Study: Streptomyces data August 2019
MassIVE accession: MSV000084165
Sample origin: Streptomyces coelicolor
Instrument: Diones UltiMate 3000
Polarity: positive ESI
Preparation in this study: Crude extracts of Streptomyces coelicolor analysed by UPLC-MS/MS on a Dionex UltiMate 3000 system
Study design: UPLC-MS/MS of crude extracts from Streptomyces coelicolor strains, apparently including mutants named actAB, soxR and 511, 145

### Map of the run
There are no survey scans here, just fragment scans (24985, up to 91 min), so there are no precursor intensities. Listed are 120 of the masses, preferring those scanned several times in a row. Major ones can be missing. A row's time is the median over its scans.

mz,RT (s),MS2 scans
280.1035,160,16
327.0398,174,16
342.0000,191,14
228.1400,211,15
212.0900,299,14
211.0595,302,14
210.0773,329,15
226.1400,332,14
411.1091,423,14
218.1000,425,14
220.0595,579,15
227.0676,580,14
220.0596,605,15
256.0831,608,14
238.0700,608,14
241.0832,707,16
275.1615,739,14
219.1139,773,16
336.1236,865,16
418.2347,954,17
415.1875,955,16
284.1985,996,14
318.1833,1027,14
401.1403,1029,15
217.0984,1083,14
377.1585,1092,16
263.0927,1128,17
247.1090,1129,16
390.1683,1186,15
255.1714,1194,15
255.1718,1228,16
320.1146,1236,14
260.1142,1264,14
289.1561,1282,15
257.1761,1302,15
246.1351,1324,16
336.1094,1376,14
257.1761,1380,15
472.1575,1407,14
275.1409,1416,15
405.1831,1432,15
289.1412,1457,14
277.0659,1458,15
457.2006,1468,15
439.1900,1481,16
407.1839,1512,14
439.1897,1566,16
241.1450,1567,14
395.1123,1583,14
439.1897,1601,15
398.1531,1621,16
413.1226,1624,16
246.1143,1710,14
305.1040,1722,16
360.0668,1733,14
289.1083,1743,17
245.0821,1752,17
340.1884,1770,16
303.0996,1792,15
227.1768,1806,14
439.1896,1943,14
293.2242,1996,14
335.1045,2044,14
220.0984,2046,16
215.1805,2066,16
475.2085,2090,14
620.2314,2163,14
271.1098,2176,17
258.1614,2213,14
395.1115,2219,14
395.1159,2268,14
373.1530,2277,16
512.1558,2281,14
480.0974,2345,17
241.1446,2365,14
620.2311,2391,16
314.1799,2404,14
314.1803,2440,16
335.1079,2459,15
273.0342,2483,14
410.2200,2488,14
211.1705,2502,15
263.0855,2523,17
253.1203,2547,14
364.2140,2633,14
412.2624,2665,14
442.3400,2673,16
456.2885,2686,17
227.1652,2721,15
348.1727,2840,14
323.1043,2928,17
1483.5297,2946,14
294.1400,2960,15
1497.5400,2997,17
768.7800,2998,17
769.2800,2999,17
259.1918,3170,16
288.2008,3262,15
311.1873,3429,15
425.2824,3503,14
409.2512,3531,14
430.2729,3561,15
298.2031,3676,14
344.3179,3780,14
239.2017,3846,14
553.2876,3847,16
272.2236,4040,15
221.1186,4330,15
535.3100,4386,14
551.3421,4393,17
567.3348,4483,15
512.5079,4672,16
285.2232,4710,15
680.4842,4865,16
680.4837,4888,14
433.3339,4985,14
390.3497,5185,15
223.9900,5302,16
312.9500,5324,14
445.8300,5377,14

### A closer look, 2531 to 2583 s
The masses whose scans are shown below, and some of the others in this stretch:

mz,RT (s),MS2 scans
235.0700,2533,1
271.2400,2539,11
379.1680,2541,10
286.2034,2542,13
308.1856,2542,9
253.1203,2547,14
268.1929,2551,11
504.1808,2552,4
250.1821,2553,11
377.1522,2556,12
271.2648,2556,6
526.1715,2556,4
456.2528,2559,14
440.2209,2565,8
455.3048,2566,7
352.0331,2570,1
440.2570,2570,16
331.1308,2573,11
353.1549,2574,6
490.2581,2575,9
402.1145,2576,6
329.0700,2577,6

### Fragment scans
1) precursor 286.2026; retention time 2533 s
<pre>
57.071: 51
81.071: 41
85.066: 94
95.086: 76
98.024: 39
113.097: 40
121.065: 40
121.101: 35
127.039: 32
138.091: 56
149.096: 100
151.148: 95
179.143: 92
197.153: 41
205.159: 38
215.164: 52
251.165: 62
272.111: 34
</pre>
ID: Ion formula C15H28NO4+; adduct and structure open. (p = 0.99).
Peaks: m/z 57.071 C4H9+; m/z 81.071 C6H9+; m/z 85.066 C5H9O+; m/z 95.086 C7H11+; m/z 98.024 C4H4NO2+; m/z 113.097 C7H13O+; m/z 121.065 C8H9O+; m/z 121.101 C9H13+; m/z 127.039 C6H7O3+; m/z 138.091 C8H12NO+; m/z 149.096 C10H13O+; m/z 151.148 C11H19+; m/z 179.143 C12H19O+; m/z 197.153 C12H21O2+ (loss of C3H7NO2); m/z 205.159 C14H21O+; m/z 215.164 C12H23O3+ (loss of C3H5NO); m/z 251.165 C15H23O3+ (loss of H2O + NH3)

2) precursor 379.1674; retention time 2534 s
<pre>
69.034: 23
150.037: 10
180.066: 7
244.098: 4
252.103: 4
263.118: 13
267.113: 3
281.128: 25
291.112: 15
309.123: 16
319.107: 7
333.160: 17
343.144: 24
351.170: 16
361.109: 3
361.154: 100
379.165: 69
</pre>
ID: Ion C22H23N2O4+, likely [M+H]+ of C22H22N2O4; structure open. (p = 0.78).
Peaks: m/z 69.034 C4H5O+; m/z 180.066 C9H10NO3+; m/z 252.103 C16H14NO2+; m/z 263.118 C17H15N2O+; m/z 281.128 C17H17N2O2+ (loss of C5H6O2); m/z 291.112 C18H15N2O2+ (loss of C4H8O2); m/z 309.123 C18H17N2O3+ (loss of C4H6O); m/z 319.107 C19H15N2O3+ (loss of C3H8O); m/z 333.160 C21H21N2O2+ (loss of CH2O2); m/z 343.144 C22H19N2O2+ (loss of 2 H2O); m/z 351.170 C21H23N2O3+ (loss of CO); m/z 361.154 C22H21N2O3+ (loss of H2O); m/z 379.165 C22H23N2O4+ (precursor)

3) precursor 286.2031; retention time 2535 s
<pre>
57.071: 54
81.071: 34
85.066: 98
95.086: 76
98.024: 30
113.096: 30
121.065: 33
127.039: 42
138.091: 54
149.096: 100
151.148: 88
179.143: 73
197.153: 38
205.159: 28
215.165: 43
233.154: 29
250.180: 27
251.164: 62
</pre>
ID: Ion formula C15H28NO4+; adduct and structure open. (p = 0.99).
Peaks: m/z 57.071 C4H9+; m/z 81.071 C6H9+; m/z 85.066 C5H9O+; m/z 95.086 C7H11+; m/z 98.024 C4H4NO2+; m/z 113.096 C7H13O+; m/z 121.065 C8H9O+; m/z 127.039 C6H7O3+; m/z 138.091 C8H12NO+; m/z 149.096 C10H13O+; m/z 151.148 C11H19+; m/z 179.143 C12H19O+; m/z 197.153 C12H21O2+ (loss of C3H7NO2); m/z 205.159 C14H21O+; m/z 215.165 C12H23O3+ (loss of C3H5NO); m/z 233.154 C15H21O2+ (loss of 2 H2O + NH3); m/z 250.180 C15H24NO2+ (loss of 2 H2O); m/z 251.164 C15H23O3+ (loss of H2O + NH3)

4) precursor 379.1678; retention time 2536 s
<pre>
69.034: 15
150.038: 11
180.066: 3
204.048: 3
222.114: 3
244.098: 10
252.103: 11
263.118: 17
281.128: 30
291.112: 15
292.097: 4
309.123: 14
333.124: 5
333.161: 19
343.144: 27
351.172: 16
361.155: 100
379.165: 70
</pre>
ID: Ion C22H23N2O4+, likely [M+H]+ of C22H22N2O4; structure open. (p = 0.78).
Peaks: m/z 69.034 C4H5O+; m/z 244.098 C14H14NO3+; m/z 252.103 C16H14NO2+; m/z 263.118 C17H15N2O+; m/z 281.128 C17H17N2O2+ (loss of C5H6O2); m/z 291.112 C18H15N2O2+ (loss of C4H8O2); m/z 309.123 C18H17N2O3+ (loss of C4H6O); m/z 333.124 C20H17N2O3+ (loss of C2H6O); m/z 333.161 C21H21N2O2+ (loss of CH2O2); m/z 343.144 C22H19N2O2+ (loss of 2 H2O); m/z 351.172 C21H23N2O3+ (loss of CO); m/z 361.155 C22H21N2O3+ (loss of H2O); m/z 379.165 C22H23N2O4+ (precursor)

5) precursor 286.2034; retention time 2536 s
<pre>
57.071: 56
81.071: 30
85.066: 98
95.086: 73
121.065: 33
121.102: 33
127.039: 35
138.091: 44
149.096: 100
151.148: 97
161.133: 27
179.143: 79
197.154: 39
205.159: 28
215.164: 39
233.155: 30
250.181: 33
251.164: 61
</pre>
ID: Ion formula C15H28NO4+; adduct and structure open. (p = 0.99).
Peaks: m/z 57.071 C4H9+; m/z 81.071 C6H9+; m/z 85.066 C5H9O+; m/z 95.086 C7H11+; m/z 121.065 C8H9O+; m/z 121.102 C9H13+; m/z 127.039 C6H7O3+; m/z 138.091 C8H12NO+; m/z 149.096 C10H13O+; m/z 151.148 C11H19+; m/z 161.133 C12H17+; m/z 179.143 C12H19O+; m/z 197.154 C12H21O2+ (loss of C3H7NO2); m/z 205.159 C14H21O+; m/z 215.164 C12H23O3+ (loss of C3H5NO); m/z 233.155 C15H21O2+ (loss of 2 H2O + NH3); m/z 250.181 C15H24NO2+ (loss of 2 H2O); m/z 251.164 C15H23O3+ (loss of H2O + NH3)

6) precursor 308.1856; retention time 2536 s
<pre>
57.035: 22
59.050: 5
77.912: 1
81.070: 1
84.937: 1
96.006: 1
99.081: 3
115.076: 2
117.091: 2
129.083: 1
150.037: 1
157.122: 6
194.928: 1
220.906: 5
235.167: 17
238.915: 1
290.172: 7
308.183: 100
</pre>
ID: Ion formula C15H27NNaO4+; adduct and structure open. Another ion of the same compound would help confirm this. (p = 0.97).
Peaks: m/z 57.035 C3H5O+; m/z 59.050 C3H7O+; m/z 81.070 C6H9+; m/z 96.006 C2H3NNaO2+; m/z 99.081 C6H11O+; m/z 115.076 C6H11O2+; m/z 117.091 C6H13O2+; m/z 157.122 C9H17O2+; m/z 235.167 C13H24NaO2+ (loss of C2H3NO2); m/z 290.172 C15H25NNaO3+ (loss of H2O); m/z 308.183 C15H27NNaO4+ (precursor)

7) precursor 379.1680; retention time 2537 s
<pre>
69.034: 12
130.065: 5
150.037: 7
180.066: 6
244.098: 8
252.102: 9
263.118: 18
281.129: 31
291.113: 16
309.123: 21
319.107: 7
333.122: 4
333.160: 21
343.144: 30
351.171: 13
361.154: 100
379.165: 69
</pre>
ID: Ion C22H23N2O4+, likely [M+H]+ of C22H22N2O4; structure open. (p = 0.79).
Peaks: m/z 69.034 C4H5O+; m/z 130.065 C9H8N+; m/z 180.066 C9H10NO3+; m/z 244.098 C14H14NO3+; m/z 252.102 C16H14NO2+; m/z 263.118 C17H15N2O+; m/z 281.129 C17H17N2O2+ (loss of C5H6O2); m/z 291.113 C18H15N2O2+ (loss of C4H8O2); m/z 309.123 C18H17N2O3+ (loss of C4H6O); m/z 319.107 C19H15N2O3+ (loss of C3H8O); m/z 333.160 C21H21N2O2+ (loss of CH2O2); m/z 343.144 C22H19N2O2+ (loss of 2 H2O); m/z 351.171 C21H23N2O3+ (loss of CO); m/z 361.154 C22H21N2O3+ (loss of H2O); m/z 379.165 C22H23N2O4+ (precursor)

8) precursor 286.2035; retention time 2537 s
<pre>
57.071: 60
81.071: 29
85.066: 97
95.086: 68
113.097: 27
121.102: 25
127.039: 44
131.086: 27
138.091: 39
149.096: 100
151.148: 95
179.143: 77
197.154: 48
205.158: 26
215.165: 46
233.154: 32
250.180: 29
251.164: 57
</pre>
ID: Ion formula C15H28NO4+; adduct and structure open. (p = 0.99).
Peaks: m/z 57.071 C4H9+; m/z 81.071 C6H9+; m/z 85.066 C5H9O+; m/z 95.086 C7H11+; m/z 113.097 C7H13O+; m/z 121.102 C9H13+; m/z 127.039 C6H7O3+; m/z 131.086 C10H11+; m/z 138.091 C8H12NO+; m/z 149.096 C10H13O+; m/z 151.148 C11H19+; m/z 179.143 C12H19O+; m/z 197.154 C12H21O2+ (loss of C3H7NO2); m/z 205.158 C14H21O+; m/z 215.165 C12H23O3+ (loss of C3H5NO); m/z 233.154 C15H21O2+ (loss of 2 H2O + NH3); m/z 250.180 C15H24NO2+ (loss of 2 H2O); m/z 251.164 C15H23O3+ (loss of H2O + NH3)

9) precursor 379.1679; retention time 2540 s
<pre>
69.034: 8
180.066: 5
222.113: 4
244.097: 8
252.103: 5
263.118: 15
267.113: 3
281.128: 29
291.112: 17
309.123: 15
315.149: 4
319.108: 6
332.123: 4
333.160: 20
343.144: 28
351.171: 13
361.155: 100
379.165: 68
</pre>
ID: Ion C22H23N2O4+, likely [M+H]+ of C22H22N2O4; structure open. (p = 0.79).
Peaks: m/z 69.034 C4H5O+; m/z 180.066 C9H10NO3+; m/z 222.113 C12H16NO3+; m/z 244.097 C14H14NO3+; m/z 252.103 C16H14NO2+; m/z 263.118 C17H15N2O+; m/z 281.128 C17H17N2O2+ (loss of C5H6O2); m/z 291.112 C18H15N2O2+ (loss of C4H8O2); m/z 309.123 C18H17N2O3+ (loss of C4H6O); m/z 319.108 C19H15N2O3+ (loss of C3H8O); m/z 333.160 C21H21N2O2+ (loss of CH2O2); m/z 343.144 C22H19N2O2+ (loss of 2 H2O); m/z 351.171 C21H23N2O3+ (loss of CO); m/z 361.155 C22H21N2O3+ (loss of H2O); m/z 379.165 C22H23N2O4+ (precursor)

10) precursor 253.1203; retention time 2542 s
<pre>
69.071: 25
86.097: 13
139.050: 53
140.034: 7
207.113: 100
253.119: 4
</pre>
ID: Ion C12H17N2O4+, likely [M+H]+ of C12H16N2O4; structure open. (p = 0.96).
Peaks: m/z 69.071 C5H9+; m/z 86.097 C5H12N+; m/z 139.050 C6H7N2O2+; m/z 140.034 C6H6NO3+; m/z 207.113 C11H15N2O2+ (loss of CH2O2); m/z 253.119 C12H17N2O4+ (precursor)
Candidates for C12H16N2O4 [M+H]+, with the chance of each: CCC(C)C(NC(=O)c1ncccc1O)C(=O)O: 16%; other: 84%

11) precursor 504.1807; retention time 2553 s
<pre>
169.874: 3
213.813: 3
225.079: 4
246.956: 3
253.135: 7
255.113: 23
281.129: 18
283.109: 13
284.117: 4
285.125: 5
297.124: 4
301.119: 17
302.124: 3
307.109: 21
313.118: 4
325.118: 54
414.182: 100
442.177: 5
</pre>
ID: Ion C27H26N3O7+, likely [M+H]+ of C27H25N3O7; structure open. (p = 0.81).
Peaks: m/z 253.135 C16H17N2O+; m/z 255.113 C15H15N2O2+; m/z 281.129 C17H17N2O2+; m/z 283.109 C16H15N2O3+; m/z 285.125 C16H17N2O3+; m/z 297.124 C17H17N2O3+; m/z 301.119 C16H17N2O4+; m/z 307.109 C18H15N2O3+; m/z 325.118 C18H17N2O4+; m/z 414.182 C25H24N3O3+ (loss of C2H2O4); m/z 442.177 C26H24N3O4+ (loss of CH2O3)

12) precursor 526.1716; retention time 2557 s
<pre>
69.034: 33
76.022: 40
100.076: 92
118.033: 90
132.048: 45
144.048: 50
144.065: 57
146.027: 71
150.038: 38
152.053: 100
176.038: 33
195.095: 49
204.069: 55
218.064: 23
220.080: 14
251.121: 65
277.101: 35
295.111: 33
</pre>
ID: Small ions: 144.065 C6H10NO3+, 100.076 C5H10NO+, 69.034 C4H5O+. No formula scored well. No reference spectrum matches.

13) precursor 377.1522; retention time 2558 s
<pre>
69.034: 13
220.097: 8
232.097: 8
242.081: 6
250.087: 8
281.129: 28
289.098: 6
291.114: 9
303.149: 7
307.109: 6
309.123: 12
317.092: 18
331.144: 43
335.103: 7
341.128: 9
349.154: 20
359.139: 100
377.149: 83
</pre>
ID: Ion C22H21N2O4+, likely [M+H]+ of C22H20N2O4; structure open. (p = 0.75).
Peaks: m/z 69.034 C4H5O+; m/z 220.097 C12H14NO3+; m/z 232.097 C13H14NO3+; m/z 242.081 C14H12NO3+; m/z 250.087 C16H12NO2+; m/z 281.129 C17H17N2O2+ (loss of C5H4O2); m/z 289.098 C18H13N2O2+ (loss of C4H8O2); m/z 291.114 C18H15N2O2+ (loss of C4H6O2); m/z 303.149 C20H19N2O+ (loss of C2H2O3); m/z 307.109 C18H15N2O3+ (loss of C4H6O); m/z 309.123 C18H17N2O3+ (loss of C4H4O); m/z 317.092 C19H13N2O3+ (loss of C3H8O); m/z 331.144 C21H19N2O2+ (loss of CH2O2); m/z 335.103 C19H15N2O4+ (loss of C3H6); m/z 341.128 C22H17N2O2+ (loss of 2 H2O); m/z 349.154 C21H21N2O3+ (loss of CO); m/z 359.139 C22H19N2O3+ (loss of H2O); m/z 377.149 C22H21N2O4+ (precursor)

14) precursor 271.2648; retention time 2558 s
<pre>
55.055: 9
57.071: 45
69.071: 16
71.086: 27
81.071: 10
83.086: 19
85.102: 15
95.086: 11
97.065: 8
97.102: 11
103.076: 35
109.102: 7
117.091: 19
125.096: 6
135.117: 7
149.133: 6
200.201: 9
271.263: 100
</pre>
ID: Ion C17H35O2+, likely [M+H]+ of C17H34O2; structure open. (p = 0.99). Class: Fatty Acyls.
Peaks: m/z 55.055 C4H7+; m/z 57.071 C4H9+; m/z 69.071 C5H9+; m/z 71.086 C5H11+; m/z 81.071 C6H9+; m/z 83.086 C6H11+; m/z 85.102 C6H13+; m/z 95.086 C7H11+; m/z 97.065 C6H9O+; m/z 97.102 C7H13+; m/z 103.076 C5H11O2+; m/z 109.102 C8H13+; m/z 117.091 C6H13O2+; m/z 125.096 C8H13O+; m/z 135.117 C10H15+; m/z 149.133 C11H17+; m/z 271.263 C17H35O2+ (precursor)
Candidates for C17H34O2 [M+H]+, with the chance of each: Methyl hexadecanoate, CCCCCCCCCCCCCCCC(=O)OC: 38%; other: 62%

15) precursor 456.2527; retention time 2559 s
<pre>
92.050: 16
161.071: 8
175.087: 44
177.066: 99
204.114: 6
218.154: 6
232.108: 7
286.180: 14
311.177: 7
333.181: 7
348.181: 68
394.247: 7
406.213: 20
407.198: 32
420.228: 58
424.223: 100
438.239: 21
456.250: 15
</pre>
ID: Ion formula C25H34N3O5+; adduct and structure open. (p = 0.99).
Peaks: m/z 92.050 C6H6N+; m/z 161.071 C9H9N2O+; m/z 175.087 C10H11N2O+; m/z 177.066 C9H9N2O2+; m/z 204.114 C11H14N3O+; m/z 218.154 C14H20NO+; m/z 232.108 C12H14N3O2+; m/z 286.180 C18H24NO2+; m/z 311.177 C19H23N2O2+; m/z 333.181 C18H25N2O4+; m/z 348.181 C19H26NO5+; m/z 406.213 C24H28N3O3+; m/z 407.198 C24H27N2O4+; m/z 420.228 C25H30N3O3+ (loss of 2 H2O); m/z 424.223 C24H30N3O4+ (loss of CH4O); m/z 438.239 C25H32N3O4+ (loss of H2O); m/z 456.250 C25H34N3O5+ (precursor)

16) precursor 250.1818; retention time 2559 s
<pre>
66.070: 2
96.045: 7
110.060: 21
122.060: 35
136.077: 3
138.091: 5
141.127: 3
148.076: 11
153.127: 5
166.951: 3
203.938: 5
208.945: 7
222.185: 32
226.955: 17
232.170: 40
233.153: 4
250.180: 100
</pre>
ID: Ion formula C15H24NO2+; adduct and structure open. (p = 1.00).
Peaks: m/z 96.045 C5H6NO+; m/z 110.060 C6H8NO+; m/z 122.060 C7H8NO+; m/z 136.077 C8H10NO+; m/z 138.091 C8H12NO+; m/z 141.127 C9H17O+; m/z 148.076 C9H10NO+; m/z 153.127 C10H17O+ (loss of C5H7NO); m/z 222.185 C14H24NO+ (loss of CO); m/z 232.170 C15H22NO+ (loss of H2O); m/z 233.153 C15H21O2+ (loss of NH3); m/z 250.180 C15H24NO2+ (precursor)

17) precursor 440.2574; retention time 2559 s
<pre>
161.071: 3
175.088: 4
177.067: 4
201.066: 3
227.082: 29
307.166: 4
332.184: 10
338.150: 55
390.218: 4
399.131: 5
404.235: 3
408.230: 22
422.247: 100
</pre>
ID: Ion formula C25H34N3O4+; adduct and structure open. (p = 0.99).
Peaks: m/z 227.082 C13H11N2O2+; m/z 307.166 C16H23N2O4+; m/z 338.150 C19H20N3O3+; m/z 408.230 C24H30N3O3+ (loss of CH4O); m/z 422.247 C25H32N3O3+ (loss of H2O)

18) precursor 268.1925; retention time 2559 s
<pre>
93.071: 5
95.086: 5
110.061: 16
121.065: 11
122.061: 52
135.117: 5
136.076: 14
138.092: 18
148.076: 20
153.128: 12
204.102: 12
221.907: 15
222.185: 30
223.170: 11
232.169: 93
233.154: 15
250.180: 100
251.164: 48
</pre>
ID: Ion formula C15H26NO3+; adduct and structure open. (p = 1.00).
Peaks: m/z 93.071 C7H9+; m/z 95.086 C7H11+; m/z 110.061 C6H8NO+; m/z 121.065 C8H9O+; m/z 122.061 C7H8NO+; m/z 135.117 C10H15+; m/z 136.076 C8H10NO+; m/z 138.092 C8H12NO+; m/z 153.128 C10H17O+; m/z 222.185 C14H24NO+ (loss of CH2O2); m/z 223.170 C14H23O2+ (loss of CH3NO); m/z 232.169 C15H22NO+ (loss of 2 H2O); m/z 233.154 C15H21O2+ (loss of H2O + NH3); m/z 250.180 C15H24NO2+ (loss of H2O); m/z 251.164 C15H23O3+ (loss of NH3)

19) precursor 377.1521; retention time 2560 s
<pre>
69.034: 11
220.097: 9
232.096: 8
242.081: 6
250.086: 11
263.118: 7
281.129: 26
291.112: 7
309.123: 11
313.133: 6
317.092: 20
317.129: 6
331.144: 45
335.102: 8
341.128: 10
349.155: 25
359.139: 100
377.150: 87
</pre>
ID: Ion C22H21N2O4+, likely [M+H]+ of C22H20N2O4; structure open. (p = 0.75).
Peaks: m/z 69.034 C4H5O+; m/z 220.097 C12H14NO3+; m/z 232.096 C13H14NO3+; m/z 242.081 C14H12NO3+; m/z 250.086 C16H12NO2+; m/z 263.118 C17H15N2O+; m/z 281.129 C17H17N2O2+ (loss of C5H4O2); m/z 309.123 C18H17N2O3+ (loss of C4H4O); m/z 313.133 C21H17N2O+ (loss of CH2O2 + H2O); m/z 317.092 C19H13N2O3+ (loss of C3H8O); m/z 317.129 C20H17N2O2+ (loss of C2H4O2); m/z 331.144 C21H19N2O2+ (loss of CH2O2); m/z 335.102 C19H15N2O4+ (loss of C3H6); m/z 341.128 C22H17N2O2+ (loss of 2 H2O); m/z 349.155 C21H21N2O3+ (loss of CO); m/z 359.139 C22H19N2O3+ (loss of H2O); m/z 377.150 C22H21N2O4+ (precursor)

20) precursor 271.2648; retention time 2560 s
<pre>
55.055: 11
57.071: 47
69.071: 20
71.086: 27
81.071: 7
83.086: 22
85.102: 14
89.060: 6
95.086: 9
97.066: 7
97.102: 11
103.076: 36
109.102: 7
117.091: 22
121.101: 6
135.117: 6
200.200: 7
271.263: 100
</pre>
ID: Ion C17H35O2+, likely [M+H]+ of C17H34O2; structure open. (p = 0.99). Class: Fatty Acyls.
Peaks: m/z 55.055 C4H7+; m/z 57.071 C4H9+; m/z 69.071 C5H9+; m/z 71.086 C5H11+; m/z 81.071 C6H9+; m/z 83.086 C6H11+; m/z 85.102 C6H13+; m/z 95.086 C7H11+; m/z 97.066 C6H9O+; m/z 97.102 C7H13+; m/z 103.076 C5H11O2+; m/z 109.102 C8H13+; m/z 117.091 C6H13O2+; m/z 121.101 C9H13+; m/z 135.117 C10H15+; m/z 271.263 C17H35O2+ (precursor)
Candidates for C17H34O2 [M+H]+, with the chance of each: Methyl hexadecanoate, CCCCCCCCCCCCCCCC(=O)OC: 38%; other: 62%

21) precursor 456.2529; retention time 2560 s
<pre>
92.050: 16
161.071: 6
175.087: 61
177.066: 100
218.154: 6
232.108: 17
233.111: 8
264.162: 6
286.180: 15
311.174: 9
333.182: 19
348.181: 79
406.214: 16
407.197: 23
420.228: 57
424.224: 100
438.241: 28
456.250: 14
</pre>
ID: Ion formula C25H34N3O5+; adduct and structure open. (p = 0.99).
Peaks: m/z 92.050 C6H6N+; m/z 161.071 C9H9N2O+; m/z 175.087 C10H11N2O+; m/z 177.066 C9H9N2O2+; m/z 218.154 C14H20NO+; m/z 232.108 C12H14N3O2+; m/z 286.180 C18H24NO2+; m/z 333.182 C18H25N2O4+; m/z 348.181 C19H26NO5+; m/z 406.214 C24H28N3O3+; m/z 407.197 C24H27N2O4+; m/z 420.228 C25H30N3O3+ (loss of 2 H2O); m/z 424.224 C24H30N3O4+ (loss of CH4O); m/z 438.241 C25H32N3O4+ (loss of H2O); m/z 456.250 C25H34N3O5+ (precursor)

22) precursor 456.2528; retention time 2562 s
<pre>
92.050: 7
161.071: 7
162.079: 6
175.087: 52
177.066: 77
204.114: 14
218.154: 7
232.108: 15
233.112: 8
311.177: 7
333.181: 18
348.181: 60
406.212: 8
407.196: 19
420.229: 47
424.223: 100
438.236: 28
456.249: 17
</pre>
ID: Ion formula C25H34N3O5+; adduct and structure open. (p = 0.99).
Peaks: m/z 92.050 C6H6N+; m/z 161.071 C9H9N2O+; m/z 175.087 C10H11N2O+; m/z 177.066 C9H9N2O2+; m/z 204.114 C11H14N3O+; m/z 218.154 C14H20NO+; m/z 232.108 C12H14N3O2+; m/z 311.177 C19H23N2O2+; m/z 333.181 C18H25N2O4+; m/z 348.181 C19H26NO5+; m/z 406.212 C24H28N3O3+; m/z 407.196 C24H27N2O4+; m/z 420.229 C25H30N3O3+ (loss of 2 H2O); m/z 424.223 C24H30N3O4+ (loss of CH4O); m/z 456.249 C25H34N3O5+ (precursor)

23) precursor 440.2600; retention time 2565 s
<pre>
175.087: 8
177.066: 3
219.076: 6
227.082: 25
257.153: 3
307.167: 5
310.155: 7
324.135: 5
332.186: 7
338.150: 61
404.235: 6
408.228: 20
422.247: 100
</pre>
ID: Ion formula C25H34N3O4+; adduct and structure open. (p = 0.99).
Peaks: m/z 175.087 C10H11N2O+; m/z 219.076 C11H11N2O3+; m/z 227.082 C13H11N2O2+; m/z 307.167 C16H23N2O4+; m/z 310.155 C18H20N3O2+; m/z 324.135 C18H18N3O3+; m/z 332.186 C19H26NO4+; m/z 338.150 C19H20N3O3+; m/z 404.235 C25H30N3O2+ (loss of 2 H2O); m/z 408.228 C24H30N3O3+ (loss of CH4O); m/z 422.247 C25H32N3O3+ (loss of H2O)

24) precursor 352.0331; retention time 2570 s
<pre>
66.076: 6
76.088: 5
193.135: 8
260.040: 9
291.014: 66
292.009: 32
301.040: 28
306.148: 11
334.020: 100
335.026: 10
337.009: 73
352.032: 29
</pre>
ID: Formula candidates: C14H10NO10+ 0.65; C15H14NO5S2+ 0.33. Under C14H10NO10+: fragment formulas: 334.020 C14H8NO9+, 291.014 C13H7O8+. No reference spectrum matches.

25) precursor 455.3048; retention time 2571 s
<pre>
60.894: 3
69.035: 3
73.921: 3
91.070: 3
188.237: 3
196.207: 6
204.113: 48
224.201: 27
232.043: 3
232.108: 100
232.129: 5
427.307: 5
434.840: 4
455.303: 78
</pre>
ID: Formula candidates: C26H39N4O3+ 0.10. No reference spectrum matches.

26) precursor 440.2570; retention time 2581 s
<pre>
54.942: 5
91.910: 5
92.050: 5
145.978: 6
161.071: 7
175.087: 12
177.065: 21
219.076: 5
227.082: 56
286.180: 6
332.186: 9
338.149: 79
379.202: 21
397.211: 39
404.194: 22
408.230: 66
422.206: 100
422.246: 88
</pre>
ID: Ion formula C25H34N3O4+; adduct and structure open. (p = 0.99).
Peaks: m/z 92.050 C6H6N+; m/z 161.071 C9H9N2O+; m/z 175.087 C10H11N2O+; m/z 219.076 C11H11N2O3+; m/z 227.082 C13H11N2O2+; m/z 286.180 C18H24NO2+; m/z 332.186 C19H26NO4+; m/z 338.149 C19H20N3O3+; m/z 379.202 C23H27N2O3+ (loss of C2H7NO); m/z 397.211 C23H29N2O4+ (loss of C2H5N); m/z 408.230 C24H30N3O3+ (loss of CH4O); m/z 422.246 C25H32N3O3+ (loss of H2O)

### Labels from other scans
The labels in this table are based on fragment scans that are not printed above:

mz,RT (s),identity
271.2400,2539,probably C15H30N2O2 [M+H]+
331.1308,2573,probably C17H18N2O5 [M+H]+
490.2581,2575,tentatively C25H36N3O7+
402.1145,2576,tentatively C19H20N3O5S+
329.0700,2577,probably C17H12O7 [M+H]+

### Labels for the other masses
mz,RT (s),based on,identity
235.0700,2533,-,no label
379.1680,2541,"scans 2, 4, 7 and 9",probably C22H22N2O4 [M+H]+
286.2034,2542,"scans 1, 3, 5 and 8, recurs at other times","C15H28NO4+ (perhaps background, or a peak's tail)"
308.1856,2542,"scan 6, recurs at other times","probably C15H27NNaO4+ (perhaps background, or a peak's tail)"
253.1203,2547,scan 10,probably C12H16N2O4 [M+H]+
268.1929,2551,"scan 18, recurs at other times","C15H26NO3+ (perhaps background, or a peak's tail)"
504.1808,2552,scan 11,probably C27H25N3O7 [M+H]+
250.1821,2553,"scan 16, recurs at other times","C15H24NO2+ (perhaps background, or a peak's tail)"
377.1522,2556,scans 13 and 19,probably C22H20N2O4 [M+H]+
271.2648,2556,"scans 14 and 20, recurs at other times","probably C17H34O2 [M+H]+ (perhaps background, or a peak's tail)"
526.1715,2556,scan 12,no label
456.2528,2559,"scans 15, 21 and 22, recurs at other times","C25H34N3O5+ (perhaps background, or a peak's tail)"
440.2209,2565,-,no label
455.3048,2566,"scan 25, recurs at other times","no label (perhaps background, or a peak's tail)"
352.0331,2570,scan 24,no label
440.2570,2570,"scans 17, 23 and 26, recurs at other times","C25H34N3O4+ (perhaps background, or a peak's tail)"
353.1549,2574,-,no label